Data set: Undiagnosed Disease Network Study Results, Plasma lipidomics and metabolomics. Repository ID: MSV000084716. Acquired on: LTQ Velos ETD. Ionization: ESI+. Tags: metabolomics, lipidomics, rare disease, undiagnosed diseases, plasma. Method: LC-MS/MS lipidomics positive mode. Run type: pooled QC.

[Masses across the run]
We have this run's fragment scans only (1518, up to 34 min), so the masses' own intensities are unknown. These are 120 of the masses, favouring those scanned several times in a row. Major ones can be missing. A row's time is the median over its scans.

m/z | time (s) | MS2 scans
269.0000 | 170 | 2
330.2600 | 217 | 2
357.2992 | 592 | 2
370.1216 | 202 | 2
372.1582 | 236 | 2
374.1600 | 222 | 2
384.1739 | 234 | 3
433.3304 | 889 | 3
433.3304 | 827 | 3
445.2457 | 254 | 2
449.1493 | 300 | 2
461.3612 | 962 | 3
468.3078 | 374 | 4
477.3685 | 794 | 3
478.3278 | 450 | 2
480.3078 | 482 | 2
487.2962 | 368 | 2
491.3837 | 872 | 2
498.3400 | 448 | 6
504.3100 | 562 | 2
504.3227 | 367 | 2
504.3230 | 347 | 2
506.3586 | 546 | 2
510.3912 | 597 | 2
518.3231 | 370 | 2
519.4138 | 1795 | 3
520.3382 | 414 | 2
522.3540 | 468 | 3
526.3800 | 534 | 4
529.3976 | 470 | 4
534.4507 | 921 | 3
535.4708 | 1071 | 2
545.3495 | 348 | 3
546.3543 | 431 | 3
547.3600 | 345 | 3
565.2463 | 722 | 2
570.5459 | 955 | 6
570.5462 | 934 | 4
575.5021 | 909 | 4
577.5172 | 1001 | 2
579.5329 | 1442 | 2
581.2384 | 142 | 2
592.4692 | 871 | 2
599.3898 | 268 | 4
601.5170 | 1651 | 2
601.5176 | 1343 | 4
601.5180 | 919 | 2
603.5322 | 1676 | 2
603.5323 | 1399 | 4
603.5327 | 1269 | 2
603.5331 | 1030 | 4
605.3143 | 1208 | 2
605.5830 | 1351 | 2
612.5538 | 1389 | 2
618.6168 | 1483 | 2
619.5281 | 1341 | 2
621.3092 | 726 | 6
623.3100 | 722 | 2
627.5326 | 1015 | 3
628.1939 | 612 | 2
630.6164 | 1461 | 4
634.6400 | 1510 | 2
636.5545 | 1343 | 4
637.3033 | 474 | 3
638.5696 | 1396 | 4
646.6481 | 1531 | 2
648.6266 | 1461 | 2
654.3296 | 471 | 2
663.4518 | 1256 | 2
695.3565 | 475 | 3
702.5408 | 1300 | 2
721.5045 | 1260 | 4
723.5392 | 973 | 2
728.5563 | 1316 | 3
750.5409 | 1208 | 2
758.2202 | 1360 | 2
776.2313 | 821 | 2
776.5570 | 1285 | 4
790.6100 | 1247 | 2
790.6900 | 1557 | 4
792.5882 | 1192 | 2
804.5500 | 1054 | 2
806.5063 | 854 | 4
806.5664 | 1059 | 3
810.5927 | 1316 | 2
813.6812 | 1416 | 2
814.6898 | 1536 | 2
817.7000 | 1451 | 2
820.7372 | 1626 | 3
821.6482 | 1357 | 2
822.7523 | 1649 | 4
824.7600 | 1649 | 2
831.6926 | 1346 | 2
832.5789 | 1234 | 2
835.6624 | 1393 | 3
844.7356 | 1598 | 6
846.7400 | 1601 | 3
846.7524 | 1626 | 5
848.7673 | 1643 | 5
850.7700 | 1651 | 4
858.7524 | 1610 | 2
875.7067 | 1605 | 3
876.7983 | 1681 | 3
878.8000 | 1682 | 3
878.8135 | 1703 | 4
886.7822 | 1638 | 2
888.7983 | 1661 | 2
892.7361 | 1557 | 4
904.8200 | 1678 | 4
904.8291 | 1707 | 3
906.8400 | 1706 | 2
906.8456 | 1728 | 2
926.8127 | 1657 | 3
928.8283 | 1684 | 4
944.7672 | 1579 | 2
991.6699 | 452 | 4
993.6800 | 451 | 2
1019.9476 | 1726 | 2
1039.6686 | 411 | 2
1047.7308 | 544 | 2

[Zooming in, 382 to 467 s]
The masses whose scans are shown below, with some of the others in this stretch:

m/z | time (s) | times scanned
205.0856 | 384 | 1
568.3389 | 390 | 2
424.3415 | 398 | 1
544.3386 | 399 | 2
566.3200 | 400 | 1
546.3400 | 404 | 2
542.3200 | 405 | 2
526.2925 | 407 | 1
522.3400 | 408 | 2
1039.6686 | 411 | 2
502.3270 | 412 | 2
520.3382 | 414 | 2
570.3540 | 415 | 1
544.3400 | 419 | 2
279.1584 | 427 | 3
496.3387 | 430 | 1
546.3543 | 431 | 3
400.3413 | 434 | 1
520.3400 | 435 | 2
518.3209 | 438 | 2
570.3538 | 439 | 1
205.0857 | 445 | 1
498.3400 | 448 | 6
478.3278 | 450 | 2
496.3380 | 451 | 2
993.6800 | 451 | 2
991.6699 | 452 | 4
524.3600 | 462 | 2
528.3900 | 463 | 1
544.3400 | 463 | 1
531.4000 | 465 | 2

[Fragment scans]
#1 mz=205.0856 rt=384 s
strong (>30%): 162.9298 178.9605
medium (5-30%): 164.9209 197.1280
Likely inorganic or metal-containing ion. This scan alone may not settle the call.

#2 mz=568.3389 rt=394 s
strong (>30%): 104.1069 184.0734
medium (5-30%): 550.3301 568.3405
lysophosphatidylcholine; LPC 22:6; C30H50NO7P; [M+H]+. The chain is known only by its carbons and double bonds.
Annotated peaks: m/z 568.3405 C30H51NO7P+ precursor | m/z 550.3301 C30H49NO6P+ loss of H2O | m/z 184.0734 C5H15NO4P+ | m/z 104.1069 C5H14NO+

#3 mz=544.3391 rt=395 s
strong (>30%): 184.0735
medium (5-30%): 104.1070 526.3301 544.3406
Fragments are those of a lysophosphatidylcholine. Mass fits LPC 20:4, C28H50NO7P, as [M+H]+. Double-bond position and branching are not determined.
Annotated peaks: m/z 544.3406 C28H51NO7P+ precursor | m/z 526.3301 C28H49NO6P+ loss of H2O | m/z 184.0735 C5H15NO4P+ | m/z 104.1070 C5H14NO+

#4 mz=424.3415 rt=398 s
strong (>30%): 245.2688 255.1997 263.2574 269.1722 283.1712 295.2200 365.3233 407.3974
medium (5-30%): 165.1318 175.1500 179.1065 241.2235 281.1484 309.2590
Best ion formula, uncertain: C25H46NO4+. This scan alone may not settle the call.

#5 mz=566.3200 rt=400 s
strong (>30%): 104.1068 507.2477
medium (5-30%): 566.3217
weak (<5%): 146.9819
Comes out with scan 3, and together they fit one molecule, C28H50NO7P, as [M+H]+ there and [M+Na]+ here. Likely the lipid LPC 20:4 (C28H50NO7P, [M+Na]+).
Annotated peaks: m/z 566.3217 C28H50NNaO7P+ precursor | m/z 507.2477 C25H41NaO7P+ loss of C3H9N | m/z 146.9819 C2H5NaO4P+ | m/z 104.1068 C5H14NO+

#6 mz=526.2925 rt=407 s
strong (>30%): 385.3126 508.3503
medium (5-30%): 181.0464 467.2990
Best ion formula, uncertain: C30H36N7O2+. This scan alone may not settle the call. Some main peaks are unassigned, so the spectrum may be mixed.

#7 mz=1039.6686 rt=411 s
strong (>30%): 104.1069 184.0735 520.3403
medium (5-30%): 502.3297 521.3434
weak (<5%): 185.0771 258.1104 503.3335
Best ion formula, uncertain: C52H101N2O14P2+. Likely class: Glycerophospholipids.
Annotated peaks: m/z 184.0735 C5H15NO4P+ | m/z 104.1069 C5H14NO+

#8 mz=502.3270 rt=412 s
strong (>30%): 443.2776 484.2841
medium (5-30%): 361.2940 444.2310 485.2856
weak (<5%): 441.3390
Best ion formula, uncertain: C26H49NO6P+. This scan alone may not settle the call.

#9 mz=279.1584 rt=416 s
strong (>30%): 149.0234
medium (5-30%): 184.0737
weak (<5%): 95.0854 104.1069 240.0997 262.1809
[M+H]+ of C16H22O4; a weak lead is Dibutyl phthalate, CCCCOC(=O)c1ccccc1C(=O)OCCCC or something close to it. Likely class: Benzene and substituted derivatives.
Annotated peaks: m/z 149.0234 C8H5O3+

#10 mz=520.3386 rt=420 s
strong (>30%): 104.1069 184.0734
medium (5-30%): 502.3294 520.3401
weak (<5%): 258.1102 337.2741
lysophosphatidylcholine; LPC 18:2; C26H50NO7P; [M+H]+. Double-bond position and branching are not determined.
Annotated peaks: m/z 520.3401 C26H51NO7P+ precursor | m/z 502.3294 C26H49NO6P+ loss of H2O | m/z 184.0734 C5H15NO4P+ | m/z 104.1069 C5H14NO+

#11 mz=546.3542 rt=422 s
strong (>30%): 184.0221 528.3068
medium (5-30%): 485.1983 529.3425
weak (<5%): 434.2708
Best ion formula, uncertain: C28H53NO7P+. This scan alone may not settle the call. Some main peaks are unassigned, so the spectrum may be mixed.

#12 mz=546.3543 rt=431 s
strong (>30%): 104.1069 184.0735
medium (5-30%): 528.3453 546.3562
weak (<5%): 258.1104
[M+H]+ of LPC 20:3, C28H52NO7P (rule-based lipid annotation).
Annotated peaks: m/z 546.3562 C28H53NO7P+ precursor | m/z 528.3453 C28H51NO6P+ loss of H2O | m/z 184.0735 C5H15NO4P+ | m/z 104.1069 C5H14NO+

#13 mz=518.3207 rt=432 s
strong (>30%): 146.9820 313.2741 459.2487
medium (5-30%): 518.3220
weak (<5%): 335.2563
A weak lead: LPC 16:0, C24H50NO7P, [M+Na]+.
Annotated peaks: m/z 518.3220 C24H50NNaO7P+ precursor | m/z 459.2487 C21H41NaO7P+ loss of C3H9N | m/z 313.2741 C19H37O3+ | m/z 146.9820 C2H5NaO4P+

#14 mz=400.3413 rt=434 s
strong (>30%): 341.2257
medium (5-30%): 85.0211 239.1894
Best ion formula, uncertain: C23H46NO4+. Some main peaks are unassigned, so the spectrum may be mixed.

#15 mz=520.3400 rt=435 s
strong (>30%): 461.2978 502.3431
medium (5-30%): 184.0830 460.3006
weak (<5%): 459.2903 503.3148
Best ion formula, uncertain: C26H51NO7P+. This scan alone may not settle the call. Some main peaks are unassigned, so the spectrum may be mixed.

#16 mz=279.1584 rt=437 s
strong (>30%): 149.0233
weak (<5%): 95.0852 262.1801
[M+H]+ of C16H22O4; a weak lead is Dibutyl phthalate, CCCCOC(=O)c1ccccc1C(=O)OCCCC or something close to it. Likely class: Benzene and substituted derivatives.
Annotated peaks: m/z 149.0233 C8H5O3+ | m/z 95.0852 C7H11+

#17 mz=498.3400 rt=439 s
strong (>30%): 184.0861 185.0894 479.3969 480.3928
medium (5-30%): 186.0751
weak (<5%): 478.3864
Best ion formula, uncertain: C27H48NO7+. This scan alone may not settle the call. Some main peaks are unassigned, so the spectrum may be mixed.

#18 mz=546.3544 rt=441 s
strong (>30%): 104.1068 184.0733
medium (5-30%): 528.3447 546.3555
LPC 20:3, C28H52NO7P, [M+H]+; lysophosphatidylcholine by its class-specific fragments. The chain is known only by its carbons and double bonds.
Annotated peaks: m/z 546.3555 C28H53NO7P+ precursor | m/z 528.3447 C28H51NO6P+ loss of H2O | m/z 184.0733 C5H15NO4P+ | m/z 104.1068 C5H14NO+

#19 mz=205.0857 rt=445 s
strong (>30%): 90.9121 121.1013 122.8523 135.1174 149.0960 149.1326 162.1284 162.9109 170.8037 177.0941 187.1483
Best ion formula, uncertain: C12H13O3+. This scan alone may not settle the call.

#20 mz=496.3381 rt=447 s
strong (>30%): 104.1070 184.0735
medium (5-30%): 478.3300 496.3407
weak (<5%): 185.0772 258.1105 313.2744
[M+H]+ of LPC 16:0, C24H50NO7P (rule-based lipid annotation).
Annotated peaks: m/z 496.3407 C24H51NO7P+ precursor | m/z 478.3300 C24H49NO6P+ loss of H2O | m/z 184.0735 C5H15NO4P+ | m/z 104.1070 C5H14NO+

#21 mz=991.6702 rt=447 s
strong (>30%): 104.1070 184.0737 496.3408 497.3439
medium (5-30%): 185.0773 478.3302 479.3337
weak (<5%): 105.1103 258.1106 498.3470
Appears at about the same time as scan 20, and together they fit one molecule, C24H50NO7P, as [M+H]+ there and [2M+H]+ here. The ion is then C48H101N2O14P2+.
Annotated peaks: m/z 184.0737 C5H15NO4P+ | m/z 104.1070 C5H14NO+

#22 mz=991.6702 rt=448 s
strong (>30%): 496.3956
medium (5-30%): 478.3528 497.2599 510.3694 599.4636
Appears at about the same time as scan 20, and together they fit one molecule, C24H50NO7P, as [M+H]+ there and [2M+H]+ here. That would make the ion C48H101N2O14P2+.
Annotated peaks: m/z 510.3694 C29H53NO4P+ | m/z 478.3528 C28H48NO5+

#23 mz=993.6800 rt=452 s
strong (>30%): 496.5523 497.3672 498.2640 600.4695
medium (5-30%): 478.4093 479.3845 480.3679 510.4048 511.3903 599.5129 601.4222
Best ion formula, uncertain: C48H101N2O14P2+. What was isolated is the M+2 isotope of that ion.

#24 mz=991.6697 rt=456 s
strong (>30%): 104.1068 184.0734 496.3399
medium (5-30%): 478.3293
Appears at about the same time as scan 20, and together they fit one molecule, C24H50NO7P, as [M+H]+ there and [2M+H]+ here. So this ion is probably C48H101N2O14P2+.
Annotated peaks: m/z 184.0734 C5H15NO4P+ | m/z 104.1068 C5H14NO+

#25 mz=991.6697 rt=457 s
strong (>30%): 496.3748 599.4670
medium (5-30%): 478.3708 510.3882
Appears at about the same time as scan 20, and the two masses fit one molecule, C24H50NO7P, as [M+H]+ there and [2M+H]+ here. That would make the ion C48H101N2O14P2+.
Annotated peaks: m/z 496.3748 C25H55NO6P+

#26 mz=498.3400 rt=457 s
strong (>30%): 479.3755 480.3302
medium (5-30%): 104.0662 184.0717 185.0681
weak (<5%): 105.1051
Best ion formula, uncertain: C27H48NO7+. This scan alone may not settle the call. Some main peaks are unassigned, so the spectrum may be mixed.

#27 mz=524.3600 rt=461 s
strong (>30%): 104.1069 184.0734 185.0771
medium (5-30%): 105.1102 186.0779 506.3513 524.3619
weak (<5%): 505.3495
Ion formula C26H53NO7P+; adduct and structure open. Likely class: Glycerophospholipids. What was isolated is the M+2 isotope of that ion.

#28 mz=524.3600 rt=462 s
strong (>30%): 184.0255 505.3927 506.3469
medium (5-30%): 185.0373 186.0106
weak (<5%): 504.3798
Best ion formula, uncertain: C26H53NO7P+. What was isolated is the M+2 isotope of that ion.

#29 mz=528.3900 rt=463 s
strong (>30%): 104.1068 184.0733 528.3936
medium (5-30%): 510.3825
Neutral losses: H2O to 510.3825. Low-mass fragments fit 104.1068 C5H14NO+. Possible markers: 104.1068 (choline).

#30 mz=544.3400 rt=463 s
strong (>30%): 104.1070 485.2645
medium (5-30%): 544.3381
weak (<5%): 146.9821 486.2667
Likely the lipid LPC 20:4 (C28H50NO7P, [M+H]+).
Annotated peaks: m/z 544.3381 C28H51NO7P+ precursor | m/z 485.2645 C25H42O7P+ loss of C3H9N | m/z 104.1070 C5H14NO+

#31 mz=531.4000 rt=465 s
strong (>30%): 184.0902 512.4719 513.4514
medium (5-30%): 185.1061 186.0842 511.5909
Best ion formula, uncertain: C33H55O5+. This scan alone may not settle the call. Some main peaks are unassigned, so the spectrum may be mixed.

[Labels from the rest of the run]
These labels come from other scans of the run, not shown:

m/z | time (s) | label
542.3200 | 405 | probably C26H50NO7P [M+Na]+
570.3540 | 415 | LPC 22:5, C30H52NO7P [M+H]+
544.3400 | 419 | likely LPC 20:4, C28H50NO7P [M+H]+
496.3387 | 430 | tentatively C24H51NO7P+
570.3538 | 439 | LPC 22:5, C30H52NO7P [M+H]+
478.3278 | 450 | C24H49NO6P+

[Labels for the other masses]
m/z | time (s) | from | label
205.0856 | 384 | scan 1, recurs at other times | probably an inorganic or metal-containing ion (perhaps background, or a peak's tail)
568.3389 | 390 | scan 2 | LPC 22:6, C30H50NO7P [M+H]+
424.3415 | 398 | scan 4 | tentatively C25H46NO4+
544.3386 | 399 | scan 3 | LPC 20:4, C28H50NO7P [M+H]+
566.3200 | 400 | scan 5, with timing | probably [M+Na]+ of the molecule that gives 544.3386 (LPC 20:4)
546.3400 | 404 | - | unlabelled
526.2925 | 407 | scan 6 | tentatively C30H36N7O2+ (the spectrum may be mixed)
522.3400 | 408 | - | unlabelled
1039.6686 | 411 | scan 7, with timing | probably [2M+H]+ of the molecule that gives 520.3382 (LPC 18:2)
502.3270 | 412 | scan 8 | tentatively C26H49NO6P+
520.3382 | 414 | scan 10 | LPC 18:2, C26H50NO7P [M+H]+
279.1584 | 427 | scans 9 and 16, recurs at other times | tentatively Dibutyl phthalate or an isomer, C16H22O4 [M+H]+, usually a lab contaminant (perhaps background, or a peak's tail)
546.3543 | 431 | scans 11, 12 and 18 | LPC 20:3, C28H52NO7P [M+H]+
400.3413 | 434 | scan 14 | tentatively C23H46NO4+ (the spectrum may be mixed)
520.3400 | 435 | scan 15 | tentatively C26H51NO7P+ (the spectrum may be mixed)
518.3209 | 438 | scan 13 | tentatively LPC 16:0, C24H50NO7P [M+Na]+
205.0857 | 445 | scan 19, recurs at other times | tentatively C12H13O3+ (perhaps background, or a peak's tail)
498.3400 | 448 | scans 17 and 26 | tentatively C27H48NO7+ (the spectrum may be mixed)
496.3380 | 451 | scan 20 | LPC 16:0, C24H50NO7P [M+H]+
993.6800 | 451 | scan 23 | perhaps an isotope peak of C48H101N2O14P2+
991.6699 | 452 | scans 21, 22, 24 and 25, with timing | probably [2M+H]+ of the molecule that gives 496.3380 (LPC 16:0)
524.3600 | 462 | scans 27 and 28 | perhaps an isotope peak of C26H53NO7P+
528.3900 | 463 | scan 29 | unlabelled
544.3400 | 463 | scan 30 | likely LPC 20:4, C28H50NO7P [M+H]+
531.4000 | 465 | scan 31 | tentatively C33H55O5+ (the spectrum may be mixed)

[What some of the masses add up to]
- At 399 s, 2 masses probably come from one molecule, LPC 20:4 (C28H50NO7P): 544.3386 [M+H]+ and 566.3200 [M+Na]+.
- At 414 s, 2 masses probably come from one molecule, LPC 18:2 (C26H50NO7P): 520.3382 [M+H]+ and 1039.6686 [2M+H]+.
- At 451 s, 2 masses probably come from one molecule, LPC 16:0 (C24H50NO7P): 496.3380 [M+H]+ and 991.6699 [2M+H]+.